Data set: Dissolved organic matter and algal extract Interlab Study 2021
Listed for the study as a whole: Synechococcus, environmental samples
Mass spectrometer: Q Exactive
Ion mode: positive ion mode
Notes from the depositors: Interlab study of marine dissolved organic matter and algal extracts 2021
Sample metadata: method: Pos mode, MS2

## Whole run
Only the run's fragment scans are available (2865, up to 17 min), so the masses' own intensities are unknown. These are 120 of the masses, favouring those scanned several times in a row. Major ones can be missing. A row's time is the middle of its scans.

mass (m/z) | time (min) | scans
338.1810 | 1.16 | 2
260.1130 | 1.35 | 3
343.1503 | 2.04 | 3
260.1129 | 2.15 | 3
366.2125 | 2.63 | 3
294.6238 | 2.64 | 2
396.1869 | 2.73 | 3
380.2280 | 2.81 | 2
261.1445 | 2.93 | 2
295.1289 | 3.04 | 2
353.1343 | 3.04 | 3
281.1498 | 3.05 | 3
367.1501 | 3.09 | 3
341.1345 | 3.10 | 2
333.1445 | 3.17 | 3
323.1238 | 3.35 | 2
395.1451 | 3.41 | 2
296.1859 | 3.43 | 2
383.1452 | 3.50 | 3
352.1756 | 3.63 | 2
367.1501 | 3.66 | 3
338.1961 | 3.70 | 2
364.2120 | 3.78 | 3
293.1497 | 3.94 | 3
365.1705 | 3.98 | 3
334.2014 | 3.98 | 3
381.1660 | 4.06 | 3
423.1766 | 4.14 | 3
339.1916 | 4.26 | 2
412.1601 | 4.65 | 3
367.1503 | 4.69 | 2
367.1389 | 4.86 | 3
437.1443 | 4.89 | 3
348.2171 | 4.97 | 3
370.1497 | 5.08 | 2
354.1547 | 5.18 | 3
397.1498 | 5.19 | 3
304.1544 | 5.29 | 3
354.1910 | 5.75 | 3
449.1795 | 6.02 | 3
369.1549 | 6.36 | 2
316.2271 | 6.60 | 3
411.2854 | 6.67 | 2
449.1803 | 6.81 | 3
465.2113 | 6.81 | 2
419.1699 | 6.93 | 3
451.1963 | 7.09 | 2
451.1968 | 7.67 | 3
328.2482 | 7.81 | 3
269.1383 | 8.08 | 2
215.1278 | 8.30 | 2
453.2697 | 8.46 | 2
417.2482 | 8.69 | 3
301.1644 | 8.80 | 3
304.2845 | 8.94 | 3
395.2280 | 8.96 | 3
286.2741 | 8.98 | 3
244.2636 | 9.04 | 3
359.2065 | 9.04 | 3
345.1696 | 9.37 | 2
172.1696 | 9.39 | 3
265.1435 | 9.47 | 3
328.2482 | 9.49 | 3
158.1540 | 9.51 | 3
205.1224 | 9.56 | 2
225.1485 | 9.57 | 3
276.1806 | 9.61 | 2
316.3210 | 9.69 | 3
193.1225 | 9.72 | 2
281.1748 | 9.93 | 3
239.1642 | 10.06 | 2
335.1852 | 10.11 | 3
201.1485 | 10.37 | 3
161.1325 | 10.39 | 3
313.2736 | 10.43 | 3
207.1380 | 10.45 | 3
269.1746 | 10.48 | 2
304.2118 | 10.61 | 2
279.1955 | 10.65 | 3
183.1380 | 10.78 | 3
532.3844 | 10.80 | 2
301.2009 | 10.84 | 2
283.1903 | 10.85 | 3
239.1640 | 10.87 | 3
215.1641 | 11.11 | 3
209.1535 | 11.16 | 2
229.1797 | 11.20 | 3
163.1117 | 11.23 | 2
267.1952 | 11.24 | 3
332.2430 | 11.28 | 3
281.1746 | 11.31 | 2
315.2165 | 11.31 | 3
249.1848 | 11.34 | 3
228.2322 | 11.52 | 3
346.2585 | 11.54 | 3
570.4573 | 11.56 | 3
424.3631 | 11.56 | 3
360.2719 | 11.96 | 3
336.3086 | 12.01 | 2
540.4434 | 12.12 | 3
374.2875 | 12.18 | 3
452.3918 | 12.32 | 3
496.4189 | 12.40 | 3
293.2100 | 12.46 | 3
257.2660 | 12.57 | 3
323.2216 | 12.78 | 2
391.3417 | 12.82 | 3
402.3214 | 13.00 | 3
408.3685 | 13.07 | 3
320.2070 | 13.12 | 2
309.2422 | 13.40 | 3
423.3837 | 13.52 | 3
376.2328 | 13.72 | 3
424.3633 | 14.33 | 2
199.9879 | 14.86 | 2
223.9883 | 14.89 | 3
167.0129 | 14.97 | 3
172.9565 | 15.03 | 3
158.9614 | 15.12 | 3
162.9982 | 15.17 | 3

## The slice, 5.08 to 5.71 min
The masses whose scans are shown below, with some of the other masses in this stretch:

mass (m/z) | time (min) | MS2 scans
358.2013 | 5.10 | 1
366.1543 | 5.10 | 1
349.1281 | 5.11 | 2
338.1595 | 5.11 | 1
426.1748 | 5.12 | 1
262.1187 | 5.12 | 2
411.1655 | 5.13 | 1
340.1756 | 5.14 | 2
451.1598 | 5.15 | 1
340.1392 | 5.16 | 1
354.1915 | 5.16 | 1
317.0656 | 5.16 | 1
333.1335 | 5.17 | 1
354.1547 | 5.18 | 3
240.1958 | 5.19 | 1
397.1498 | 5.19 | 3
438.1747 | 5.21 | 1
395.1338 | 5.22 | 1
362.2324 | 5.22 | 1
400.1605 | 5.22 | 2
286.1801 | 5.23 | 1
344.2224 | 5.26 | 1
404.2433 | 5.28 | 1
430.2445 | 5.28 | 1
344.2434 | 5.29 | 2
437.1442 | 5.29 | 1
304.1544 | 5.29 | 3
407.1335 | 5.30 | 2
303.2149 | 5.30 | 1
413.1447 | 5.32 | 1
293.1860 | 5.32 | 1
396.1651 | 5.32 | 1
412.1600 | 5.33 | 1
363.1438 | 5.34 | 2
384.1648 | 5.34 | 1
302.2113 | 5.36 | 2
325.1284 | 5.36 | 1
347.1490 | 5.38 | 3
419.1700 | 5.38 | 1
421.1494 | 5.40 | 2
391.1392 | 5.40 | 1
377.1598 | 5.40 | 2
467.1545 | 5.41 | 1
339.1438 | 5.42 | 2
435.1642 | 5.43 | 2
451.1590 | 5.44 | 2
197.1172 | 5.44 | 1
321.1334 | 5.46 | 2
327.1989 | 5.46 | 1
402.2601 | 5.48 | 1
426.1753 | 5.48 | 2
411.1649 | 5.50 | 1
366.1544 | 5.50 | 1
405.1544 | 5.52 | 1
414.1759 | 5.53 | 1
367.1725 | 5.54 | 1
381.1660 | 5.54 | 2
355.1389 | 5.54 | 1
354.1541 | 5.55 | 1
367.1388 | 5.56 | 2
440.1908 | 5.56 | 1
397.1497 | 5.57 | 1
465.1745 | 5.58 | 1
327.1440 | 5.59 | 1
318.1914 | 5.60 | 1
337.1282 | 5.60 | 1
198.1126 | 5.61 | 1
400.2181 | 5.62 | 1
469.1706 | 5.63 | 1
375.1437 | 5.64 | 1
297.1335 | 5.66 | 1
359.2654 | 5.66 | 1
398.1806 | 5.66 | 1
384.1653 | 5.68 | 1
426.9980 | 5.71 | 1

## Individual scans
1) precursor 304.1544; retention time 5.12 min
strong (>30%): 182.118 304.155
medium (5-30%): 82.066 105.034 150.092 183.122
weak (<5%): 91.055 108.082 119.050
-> [M+H]+ of Cocaine (C17H21NO4); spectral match. COC(=O)C1C(OC(=O)c2ccccc2)CC2CCC1N2C. Belongs to Benzenoids > Benzene and substituted derivatives.
Peak assignments:
- 82.066 = C5H8N+
- 91.055 = C7H7+
- 105.034 = C7H5O+ benzoyl
- 108.082 = C7H10N+
- 119.050 = C8H7O+
- 150.092 = C9H12NO+
- 182.118 = C10H16NO2+
- 304.155 = precursor

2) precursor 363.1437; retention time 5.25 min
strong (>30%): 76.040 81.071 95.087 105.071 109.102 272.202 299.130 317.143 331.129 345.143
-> Composition C19H23O7+; not identified further. Possibly formed in the source.
Peak assignments:
- 81.071 = C6H9+
- 95.087 = C7H11+
- 105.071 = C8H9+
- 109.102 = C8H13+
- 299.130 = C18H19O4+ (loss of CH2O2 + H2O)

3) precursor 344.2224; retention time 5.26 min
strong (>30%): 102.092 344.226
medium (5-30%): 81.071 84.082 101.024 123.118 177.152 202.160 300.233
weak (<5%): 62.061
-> Composition C21H30NO3+; not identified further.
Peak assignments:
- 62.061 = C2H8NO+
- 81.071 = C6H9+
- 84.082 = C5H10N+
- 101.024 = C4H5O3+
- 102.092 = C5H12NO+
- 123.118 = C9H15+
- 202.160 = C14H20N+
- 300.233 = C20H30NO+ (loss of CO2)
- 344.226 = precursor

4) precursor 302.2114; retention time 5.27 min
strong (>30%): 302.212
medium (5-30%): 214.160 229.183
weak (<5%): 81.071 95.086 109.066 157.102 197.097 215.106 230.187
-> Composition C19H28NO2+; not identified further.
Peak assignments:
- 81.071 = C6H9+
- 95.086 = C7H11+
- 109.066 = C7H9O+
- 157.102 = C12H13+
- 214.160 = C15H20N+ (loss of C4H8O2)
- 229.183 = C16H23N+•
- 302.212 = precursor

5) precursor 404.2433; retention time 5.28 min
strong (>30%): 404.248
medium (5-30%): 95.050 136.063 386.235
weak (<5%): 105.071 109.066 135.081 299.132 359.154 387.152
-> Best ion formula, uncertain: C23H34NO5+.
Peak assignments:
- 95.050 = C6H7O+
- 105.071 = C8H9+
- 109.066 = C7H9O+
- 386.235 = C23H32NO4+ (loss of H2O)
- 404.248 = precursor

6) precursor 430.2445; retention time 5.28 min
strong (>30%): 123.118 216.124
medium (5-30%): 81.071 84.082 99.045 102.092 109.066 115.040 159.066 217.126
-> Likely COC(=O)CCC(=O)OCCN1C(C)(C)CC(OC(=O)CCC(=O)OC)CC1(C)C (C21H35NO8, [M+H]+).
Peak assignments:
- 81.071 = C6H9+
- 84.082 = C5H10N+ tetrahydropyridinium (piperidine type)
- 99.045 = C5H7O2+
- 102.092 = C5H12NO+
- 109.066 = C7H9O+
- 115.040 = C5H7O3+
- 123.118 = C9H15+
- 159.066 = C7H11O4+
- 216.124 = C10H18NO4+
Possible structures for C21H35NO8 [M+H]+ (probability):
- COC(=O)CCC(=O)OCCN1C(C)(C)CC(OC(=O)CCC(=O)OC)CC1(C)C, p=74%
- not listed, p=26%

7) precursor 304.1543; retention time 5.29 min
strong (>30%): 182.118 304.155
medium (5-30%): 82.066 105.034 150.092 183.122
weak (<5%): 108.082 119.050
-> Putatively Cocaine (C17H21NO4, [M+H]+): COC(=O)C1C(OC(=O)c2ccccc2)CC2CCC1N2C Stereochemistry is not determined. (Benzenoids / Benzene and substituted derivatives).
Peak assignments:
- 82.066 = C5H8N+
- 105.034 = C7H5O+ benzoyl
- 108.082 = C7H10N+
- 119.050 = C8H7O+
- 150.092 = C9H12NO+
- 182.118 = C10H16NO2+
- 304.155 = precursor

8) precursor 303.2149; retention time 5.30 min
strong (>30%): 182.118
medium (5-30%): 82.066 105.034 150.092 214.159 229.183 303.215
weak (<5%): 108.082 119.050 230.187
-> Best ion formula, uncertain: C19H28NO2+. What was isolated is the M+1 isotope of that ion.

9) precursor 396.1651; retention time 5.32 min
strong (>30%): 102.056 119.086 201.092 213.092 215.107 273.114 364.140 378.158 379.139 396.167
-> Composition C19H26NO8+; not identified further.
Peak assignments:
- 119.086 = C9H11+
- 201.092 = C13H13O2+
- 213.092 = C14H13O2+
- 215.107 = C14H15O2+
- 273.114 = C16H17O4+
- 364.140 = C18H22NO7+ (loss of CH4O)
- 378.158 = C19H24NO7+ (loss of H2O)
- 396.167 = precursor

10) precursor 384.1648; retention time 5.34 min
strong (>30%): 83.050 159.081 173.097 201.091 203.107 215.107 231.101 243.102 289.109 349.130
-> Composition C18H26NO8+; not identified further.
Peak assignments:
- 83.050 = C5H7O+
- 159.081 = C11H11O+
- 173.097 = C12H13O+
- 201.091 = C13H13O2+
- 203.107 = C13H15O2+
- 215.107 = C14H15O2+
- 243.102 = C15H15O3+
- 289.109 = C16H17O5+
- 349.130 = C18H21O7+ (loss of H2O + NH3)

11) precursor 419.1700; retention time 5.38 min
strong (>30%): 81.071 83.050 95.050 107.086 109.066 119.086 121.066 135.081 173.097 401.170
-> Composition C22H27O8+; not identified further.
Peak assignments:
- 81.071 = C6H9+
- 83.050 = C5H7O+
- 95.050 = C6H7O+
- 107.086 = C8H11+
- 109.066 = C7H9O+
- 119.086 = C9H11+
- 121.066 = C8H9O+
- 173.097 = C12H13O+

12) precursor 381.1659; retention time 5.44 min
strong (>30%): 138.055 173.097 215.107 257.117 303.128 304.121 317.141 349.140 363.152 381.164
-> Likely calcium adduct ion: CaC18H31NO3S+.

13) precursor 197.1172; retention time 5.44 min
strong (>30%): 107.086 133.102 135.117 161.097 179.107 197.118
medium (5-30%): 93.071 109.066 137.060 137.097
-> Level 2: Loliolide | C11H16O3 | [M+H]+ | CC1(C)CC(O)CC2(C)OC(=O)C=C12 No standard was run, so an isomer is possible.
Peak assignments:
- 93.071 = C7H9+
- 107.086 = C8H11+ (loss of C3H6O3)
- 109.066 = C7H9O+ (loss of C4H8O2)
- 135.117 = C10H15+ (loss of CH2O3)
- 137.060 = C8H9O2+ (loss of C3H8O)
- 137.097 = C9H13O+ (loss of C2H4O2)
- 161.097 = C11H13O+ (loss of 2 H2O)
- 179.107 = C11H15O2+ (loss of H2O)
- 197.118 = precursor

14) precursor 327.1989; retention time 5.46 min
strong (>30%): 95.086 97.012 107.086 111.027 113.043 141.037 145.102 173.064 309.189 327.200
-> Composition C18H31O3S+; not identified further.
Peak assignments:
- 95.086 = C7H11+
- 97.012 = C5H5S+
- 107.086 = C8H11+
- 111.027 = C6H7S+
- 113.043 = C6H9S+
- 141.037 = C7H9OS+
- 173.064 = C8H13O2S+
- 309.189 = C18H29O2S+ (loss of H2O)
- 327.200 = precursor

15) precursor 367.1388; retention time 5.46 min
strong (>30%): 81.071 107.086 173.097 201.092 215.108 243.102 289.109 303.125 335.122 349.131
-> Ion C18H23O8+, likely [M+H]+ of C18H22O8; structure open.
Peak assignments:
- 81.071 = C6H9+
- 107.086 = C8H11+
- 173.097 = C12H13O+
- 201.092 = C13H13O2+
- 215.108 = C14H15O2+
- 243.102 = C15H15O3+
- 289.109 = C16H17O5+ (loss of C2H6O3)
- 303.125 = C17H19O5+ (loss of CH2O2 + H2O)
- 349.131 = C18H21O7+ (loss of H2O)

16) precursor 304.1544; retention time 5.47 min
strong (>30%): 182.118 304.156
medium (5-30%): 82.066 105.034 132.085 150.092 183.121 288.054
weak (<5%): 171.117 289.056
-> Ion C17H22NO4+, likely [M+H]+ of C17H21NO4; structure open. Likely class: Benzene and substituted derivatives.
Peak assignments:
- 82.066 = C5H8N+
- 105.034 = C7H5O+
- 150.092 = C9H12NO+
- 171.117 = C13H15+
- 182.118 = C10H16NO2+
- 304.156 = precursor

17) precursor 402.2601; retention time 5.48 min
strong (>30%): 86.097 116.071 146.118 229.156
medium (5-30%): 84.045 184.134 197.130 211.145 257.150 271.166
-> Ion C19H36N3O6+, likely [M+H]+ of C19H35N3O6; structure open. Likely class: Polypeptides.
Peak assignments:
- 84.045 = C4H6NO+
- 86.097 = C5H12N+
- 116.071 = C5H10NO2+
- 146.118 = C7H16NO2+
- 184.134 = C10H18NO2+
- 197.130 = C10H17N2O2+
- 211.145 = C11H19N2O2+
- 229.156 = C11H21N2O3+
- 257.150 = C12H21N2O4+

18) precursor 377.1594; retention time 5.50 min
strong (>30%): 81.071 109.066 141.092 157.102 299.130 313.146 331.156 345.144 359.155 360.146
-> Ion C20H25O7+, likely [M+H]+ of C20H24O7; structure open.
Peak assignments:
- 81.071 = C6H9+
- 109.066 = C7H9O+
- 141.092 = C8H13O2+
- 157.102 = C12H13+
- 299.130 = C18H19O4+ (loss of C2H6O3)
- 313.146 = C19H21O4+ (loss of CH2O2 + H2O)
- 331.156 = C19H23O5+ (loss of CH2O2)

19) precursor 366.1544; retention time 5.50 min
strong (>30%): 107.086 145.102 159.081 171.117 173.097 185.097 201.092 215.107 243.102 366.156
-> Composition C18H24NO7+; not identified further.
Peak assignments:
- 107.086 = C8H11+
- 159.081 = C11H11O+
- 171.117 = C13H15+
- 173.097 = C12H13O+
- 185.097 = C13H13O+
- 201.092 = C13H13O2+
- 215.107 = C14H15O2+
- 243.102 = C15H15O3+
- 366.156 = precursor

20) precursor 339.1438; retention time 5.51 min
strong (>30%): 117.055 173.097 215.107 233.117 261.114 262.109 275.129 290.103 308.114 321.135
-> Ion C17H23O7+, likely [M+H]+ of C17H22O7; structure open.
Peak assignments:
- 117.055 = C5H9O3+
- 173.097 = C12H13O+
- 215.107 = C14H15O2+
- 261.114 = C15H17O4+ (loss of C2H6O3)
- 275.129 = C16H19O4+ (loss of CH2O2 + H2O)
- 321.135 = C17H21O6+ (loss of H2O)

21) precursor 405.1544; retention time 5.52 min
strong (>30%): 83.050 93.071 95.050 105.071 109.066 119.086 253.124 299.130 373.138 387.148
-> Ion C21H25O8+, likely [M+H]+ of C21H24O8; structure open.
Peak assignments:
- 83.050 = C5H7O+
- 93.071 = C7H9+
- 95.050 = C6H7O+
- 105.071 = C8H9+
- 109.066 = C7H9O+
- 119.086 = C9H11+
- 253.124 = C17H17O2+
- 299.130 = C18H19O4+

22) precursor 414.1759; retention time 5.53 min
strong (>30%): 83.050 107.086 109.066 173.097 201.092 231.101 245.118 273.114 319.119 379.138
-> Ion C19H28NO9+, likely [M+NH4]+ of C19H24O9; structure open.
Peak assignments:
- 83.050 = C5H7O+
- 107.086 = C8H11+
- 109.066 = C7H9O+
- 173.097 = C12H13O+
- 201.092 = C13H13O2+
- 273.114 = C16H17O4+
- 319.119 = C17H19O6+

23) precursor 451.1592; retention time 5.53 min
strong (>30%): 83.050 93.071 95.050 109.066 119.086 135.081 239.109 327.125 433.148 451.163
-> Ion C22H27O10+, likely [M+H]+ of C22H26O10; structure open.
Peak assignments:
- 83.050 = C5H7O+
- 93.071 = C7H9+
- 95.050 = C6H7O+
- 109.066 = C7H9O+
- 119.086 = C9H11+
- 239.109 = C16H15O2+
- 327.125 = C19H19O5+
- 451.163 = precursor

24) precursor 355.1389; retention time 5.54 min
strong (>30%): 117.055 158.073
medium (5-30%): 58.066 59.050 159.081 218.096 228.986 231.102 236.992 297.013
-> Best ion formula, uncertain: C17H23O8+. This ion alone may not settle the call.
Peak assignments:
- 59.050 = C3H7O+
- 117.055 = C5H9O3+
- 158.073 = C11H10O+•
- 159.081 = C11H11O+

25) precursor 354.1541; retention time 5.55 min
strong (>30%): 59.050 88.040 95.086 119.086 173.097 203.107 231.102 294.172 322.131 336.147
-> Composition C17H24NO7+; not identified further.
Peak assignments:
- 59.050 = C3H7O+
- 88.040 = C3H6NO2+
- 95.086 = C7H11+
- 119.086 = C9H11+
- 173.097 = C12H13O+
- 203.107 = C13H15O2+
- 322.131 = C16H20NO6+ (loss of CH4O)
- 336.147 = C17H22NO6+ (loss of H2O)

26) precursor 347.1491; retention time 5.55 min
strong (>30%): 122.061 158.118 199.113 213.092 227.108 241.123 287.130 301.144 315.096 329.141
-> Composition C19H23O6+; not identified further.
Peak assignments:
- 199.113 = C14H15O+
- 213.092 = C14H13O2+
- 227.108 = C15H15O2+
- 241.123 = C16H17O2+
- 287.130 = C17H19O4+ (loss of C2H4O2)
- 301.144 = C18H21O4+ (loss of CH2O2)
- 329.141 = C19H21O5+ (loss of H2O)

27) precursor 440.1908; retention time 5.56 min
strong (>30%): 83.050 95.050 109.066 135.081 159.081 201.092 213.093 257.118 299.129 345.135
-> Best ion formula, uncertain: C21H30NO9+.
Peak assignments:
- 83.050 = C5H7O+
- 95.050 = C6H7O+
- 109.066 = C7H9O+
- 159.081 = C11H11O+
- 201.092 = C13H13O2+
- 213.093 = C14H13O2+
- 257.118 = C16H17O3+
- 345.135 = C19H21O6+
Possible structures for C21H26O9 [M+NH4]+ (probability):
- CC(=O)OCC12C(C=C(C)C(=O)C1OC(C)=O)OC1C(OC(C)=O)CC2(C)C12CO2, p=29%
- Piptocarphin a, C=C(C)C(=O)OC1CC(C)(O)C2(O)CCC(C)(C=C3OC(=O)C(COC(C)=O)=C31)O2, p=15%
- not listed, p=56%

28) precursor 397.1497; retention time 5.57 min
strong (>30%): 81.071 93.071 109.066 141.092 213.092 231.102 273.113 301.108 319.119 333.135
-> Comes out with scan 22, and the two masses fit one molecule, C19H24O9, as [M+NH4]+ there and [M+H]+ here. The ion is then C19H25O9+.
Peak assignments:
- 81.071 = C6H9+
- 93.071 = C7H9+
- 109.066 = C7H9O+
- 141.092 = C8H13O2+
- 213.092 = C14H13O2+
- 231.102 = C14H15O3+
- 273.113 = C16H17O4+
- 301.108 = C17H17O5+
- 319.119 = C17H19O6+ (loss of C2H6O3)
- 333.135 = C18H21O6+ (loss of CH2O2 + H2O)

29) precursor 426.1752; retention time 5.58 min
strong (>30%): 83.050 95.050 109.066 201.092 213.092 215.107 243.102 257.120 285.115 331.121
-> Composition C20H28NO9+; not identified further.
Peak assignments:
- 83.050 = C5H7O+
- 95.050 = C6H7O+
- 109.066 = C7H9O+
- 201.092 = C13H13O2+
- 213.092 = C14H13O2+
- 215.107 = C14H15O2+
- 257.120 = C16H17O3+
- 285.115 = C17H17O4+
- 331.121 = C18H19O6+

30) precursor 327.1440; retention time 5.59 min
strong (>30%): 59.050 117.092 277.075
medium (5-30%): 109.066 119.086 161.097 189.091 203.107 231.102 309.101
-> Ion C16H23O7+, likely [M+H]+ of C16H22O7; structure open.
Peak assignments:
- 59.050 = C3H7O+
- 109.066 = C7H9O+
- 117.092 = C6H13O2+
- 119.086 = C9H11+
- 161.097 = C11H13O+
- 189.091 = C12H13O2+
- 203.107 = C13H15O2+
- 231.102 = C14H15O3+

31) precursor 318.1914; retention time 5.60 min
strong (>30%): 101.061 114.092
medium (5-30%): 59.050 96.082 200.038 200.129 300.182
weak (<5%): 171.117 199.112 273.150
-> Ion C15H28NO6+, likely [M+H]+ of C15H27NO6; structure open. Likely class: Fatty Acyls.
Peak assignments:
- 59.050 = C3H7O+
- 96.082 = C6H10N+
- 101.061 = C5H9O2+
- 114.092 = C6H12NO+
- 171.117 = C13H15+
- 199.112 = C14H15O+
- 200.129 = C10H18NO3+
- 300.182 = C15H26NO5+ (loss of H2O)

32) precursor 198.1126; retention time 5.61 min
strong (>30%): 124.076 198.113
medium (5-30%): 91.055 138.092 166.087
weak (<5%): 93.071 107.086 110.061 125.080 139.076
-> Ion C10H16NO3+, likely [M+H]+ of C10H15NO3; structure open.
Peak assignments:
- 91.055 = C7H7+
- 93.071 = C7H9+
- 107.086 = C8H11+ (loss of C2H5NO3)
- 124.076 = C7H10NO+ (loss of C3H6O2)
- 138.092 = C8H12NO+ (loss of C2H4O2)
- 166.087 = C9H12NO2+ (loss of CH4O)
- 198.113 = precursor

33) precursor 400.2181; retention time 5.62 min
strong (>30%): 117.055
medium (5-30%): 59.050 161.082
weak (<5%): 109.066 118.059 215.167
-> Tentatively COC(=O)COCCOCCOCCOCCOCCOCC(=O)OC (C16H30O10, [M+NH4]+).
Peak assignments:
- 59.050 = C3H7O+
- 117.055 = C5H9O3+
- 161.082 = C7H13O4+
Possible structures for C16H30O10 [M+NH4]+ (probability):
- COC(=O)COCCOCCOCCOCCOCCOCC(=O)OC, p=58%
- not listed, p=42%

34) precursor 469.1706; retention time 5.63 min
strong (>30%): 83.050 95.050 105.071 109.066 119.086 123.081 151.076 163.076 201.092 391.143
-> Ion C22H29O11+, likely [M+H]+ of C22H28O11; structure open.
Peak assignments:
- 83.050 = C5H7O+
- 95.050 = C6H7O+
- 105.071 = C8H9+
- 109.066 = C7H9O+
- 119.086 = C9H11+
- 151.076 = C9H11O2+
- 163.076 = C10H11O2+
- 201.092 = C13H13O2+

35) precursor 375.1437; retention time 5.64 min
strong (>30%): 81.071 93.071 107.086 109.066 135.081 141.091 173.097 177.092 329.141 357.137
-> Ion C20H23O7+, likely [M+H]+ of C20H22O7; structure open.
Peak assignments:
- 81.071 = C6H9+
- 93.071 = C7H9+
- 107.086 = C8H11+
- 109.066 = C7H9O+
- 141.091 = C8H13O2+
- 173.097 = C12H13O+
- 177.092 = C11H13O2+
- 329.141 = C19H21O5+ (loss of CH2O2)
- 357.137 = C20H21O6+ (loss of H2O)

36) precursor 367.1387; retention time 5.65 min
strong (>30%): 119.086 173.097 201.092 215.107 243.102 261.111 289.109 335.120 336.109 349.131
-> Ion C18H23O8+, likely [M+H]+ of C18H22O8; structure open.
Peak assignments:
- 119.086 = C9H11+
- 173.097 = C12H13O+
- 201.092 = C13H13O2+
- 215.107 = C14H15O2+
- 243.102 = C15H15O3+
- 289.109 = C16H17O5+ (loss of C2H6O3)
- 349.131 = C18H21O7+ (loss of H2O)

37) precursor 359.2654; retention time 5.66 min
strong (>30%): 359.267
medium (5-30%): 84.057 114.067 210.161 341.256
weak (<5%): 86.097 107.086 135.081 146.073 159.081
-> Best ion formula, uncertain: C17H35N4O4+.
Peak assignments:
- 84.057 = C3H6N3+
- 86.097 = C5H12N+
- 107.086 = C8H11+
- 114.067 = C4H8N3O+
- 146.073 = C8H8N3+
- 159.081 = C11H11O+
- 210.161 = C11H20N3O+
- 341.256 = C17H33N4O3+ (loss of H2O)
- 359.267 = precursor

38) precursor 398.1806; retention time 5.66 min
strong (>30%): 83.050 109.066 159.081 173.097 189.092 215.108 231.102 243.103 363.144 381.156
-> Ion C19H28NO8+, likely [M+NH4]+ of C19H24O8; structure open.
Peak assignments:
- 83.050 = C5H7O+
- 109.066 = C7H9O+
- 159.081 = C11H11O+
- 173.097 = C12H13O+
- 189.092 = C12H13O2+
- 215.108 = C14H15O2+
- 381.156 = C19H25O8+ (loss of NH3)

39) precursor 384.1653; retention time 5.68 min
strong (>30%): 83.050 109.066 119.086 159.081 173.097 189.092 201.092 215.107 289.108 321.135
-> Composition C18H26NO8+; not identified further.
Peak assignments:
- 83.050 = C5H7O+
- 109.066 = C7H9O+
- 119.086 = C9H11+
- 159.081 = C11H11O+
- 173.097 = C12H13O+
- 189.092 = C12H13O2+
- 201.092 = C13H13O2+
- 215.107 = C14H15O2+
- 289.108 = C16H17O5+
- 321.135 = C17H21O6+ (loss of CH5NO2)

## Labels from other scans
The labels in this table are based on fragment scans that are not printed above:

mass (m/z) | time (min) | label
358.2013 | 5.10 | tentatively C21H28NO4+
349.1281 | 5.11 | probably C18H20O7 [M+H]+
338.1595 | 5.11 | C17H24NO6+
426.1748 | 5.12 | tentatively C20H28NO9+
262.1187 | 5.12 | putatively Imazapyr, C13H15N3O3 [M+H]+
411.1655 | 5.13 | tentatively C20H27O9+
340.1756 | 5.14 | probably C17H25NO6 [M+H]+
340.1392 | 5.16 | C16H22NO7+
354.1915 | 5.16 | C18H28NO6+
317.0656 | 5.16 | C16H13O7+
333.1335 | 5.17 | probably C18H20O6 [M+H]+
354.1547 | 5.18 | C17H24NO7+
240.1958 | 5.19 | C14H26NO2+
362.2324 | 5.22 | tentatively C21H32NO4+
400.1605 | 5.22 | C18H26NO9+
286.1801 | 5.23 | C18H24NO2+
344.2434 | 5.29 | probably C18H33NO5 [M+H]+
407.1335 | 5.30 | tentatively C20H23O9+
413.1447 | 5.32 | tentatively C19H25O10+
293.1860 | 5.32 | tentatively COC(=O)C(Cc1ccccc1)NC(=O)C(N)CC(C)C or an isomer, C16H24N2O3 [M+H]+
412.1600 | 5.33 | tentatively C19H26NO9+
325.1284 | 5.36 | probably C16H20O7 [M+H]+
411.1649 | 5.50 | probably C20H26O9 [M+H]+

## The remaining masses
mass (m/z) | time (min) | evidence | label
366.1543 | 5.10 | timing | probably [M+NH4]+ of the molecule that gives 349.1281 (C18H20O7)
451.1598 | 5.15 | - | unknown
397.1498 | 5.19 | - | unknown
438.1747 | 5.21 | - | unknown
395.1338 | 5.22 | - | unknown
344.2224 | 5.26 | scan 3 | C21H30NO3+
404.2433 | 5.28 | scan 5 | tentatively C23H34NO5+
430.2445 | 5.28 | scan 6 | likely COC(=O)CCC(=O)OCCN1C(C)(C)CC(OC(=O)CCC(=O)OC)CC1(C)C, C21H35NO8 [M+H]+, usually a lab contaminant
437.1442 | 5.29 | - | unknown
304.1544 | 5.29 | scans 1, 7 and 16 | putatively Cocaine, C17H21NO4 [M+H]+
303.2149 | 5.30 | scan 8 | perhaps an isotope peak of C19H28NO2+
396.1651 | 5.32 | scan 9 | C19H26NO8+
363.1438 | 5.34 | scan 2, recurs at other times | C19H23O7+ (perhaps background, or a peak's tail)
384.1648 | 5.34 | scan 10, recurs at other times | C18H26NO8+ (perhaps background, or a peak's tail)
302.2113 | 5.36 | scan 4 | C19H28NO2+
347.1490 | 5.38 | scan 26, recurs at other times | C19H23O6+ (perhaps background, or a peak's tail)
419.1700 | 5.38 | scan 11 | C22H27O8+
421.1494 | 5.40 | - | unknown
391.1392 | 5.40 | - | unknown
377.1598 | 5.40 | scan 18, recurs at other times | probably C20H24O7 [M+H]+ (perhaps background, or a peak's tail)
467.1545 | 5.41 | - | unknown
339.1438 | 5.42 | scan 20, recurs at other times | probably C17H22O7 [M+H]+ (perhaps background, or a peak's tail)
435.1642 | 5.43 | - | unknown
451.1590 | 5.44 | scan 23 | probably C22H26O10 [M+H]+
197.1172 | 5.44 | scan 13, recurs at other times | putatively Loliolide, C11H16O3 [M+H]+ (perhaps background, or a peak's tail)
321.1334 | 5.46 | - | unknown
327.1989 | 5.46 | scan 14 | C18H31O3S+
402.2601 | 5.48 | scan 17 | probably C19H35N3O6 [M+H]+
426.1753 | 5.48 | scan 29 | C20H28NO9+
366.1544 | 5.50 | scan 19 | C18H24NO7+
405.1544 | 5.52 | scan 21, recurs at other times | probably C21H24O8 [M+H]+ (perhaps background, or a peak's tail)
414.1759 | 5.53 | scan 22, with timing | probably [M+NH4]+ of the molecule that gives 397.1497 (C19H24O9)
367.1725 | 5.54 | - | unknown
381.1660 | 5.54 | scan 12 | probably a calcium adduct ion
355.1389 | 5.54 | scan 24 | tentatively C17H23O8+
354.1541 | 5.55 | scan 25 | C17H24NO7+
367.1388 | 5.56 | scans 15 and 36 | probably C18H22O8 [M+H]+
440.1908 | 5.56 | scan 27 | tentatively C21H30NO9+
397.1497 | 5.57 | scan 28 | probably C19H24O9 [M+H]+
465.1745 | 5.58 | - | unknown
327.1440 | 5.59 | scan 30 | probably C16H22O7 [M+H]+
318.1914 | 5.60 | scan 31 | probably C15H27NO6 [M+H]+
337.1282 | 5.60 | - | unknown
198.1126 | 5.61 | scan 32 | probably C10H15NO3 [M+H]+
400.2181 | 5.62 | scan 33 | tentatively COC(=O)COCCOCCOCCOCCOCCOCC(=O)OC, C16H30O10 [M+NH4]+, usually a lab contaminant
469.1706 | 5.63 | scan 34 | probably C22H28O11 [M+H]+
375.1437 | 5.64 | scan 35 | probably C20H22O7 [M+H]+
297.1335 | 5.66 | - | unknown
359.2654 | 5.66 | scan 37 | tentatively C17H35N4O4+
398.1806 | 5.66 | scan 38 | probably C19H24O8 [M+NH4]+
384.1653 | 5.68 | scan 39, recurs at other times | C18H26NO8+ (perhaps background, or a peak's tail)
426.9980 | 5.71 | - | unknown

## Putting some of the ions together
- At 5.11 min, 2 masses probably come from one molecule, C18H20O7: 349.1281 [M+H]+ and 366.1543 [M+NH4]+.
- At 5.57 min, 2 masses probably come from one molecule, C19H24O9: 397.1497 [M+H]+ and 414.1759 [M+NH4]+.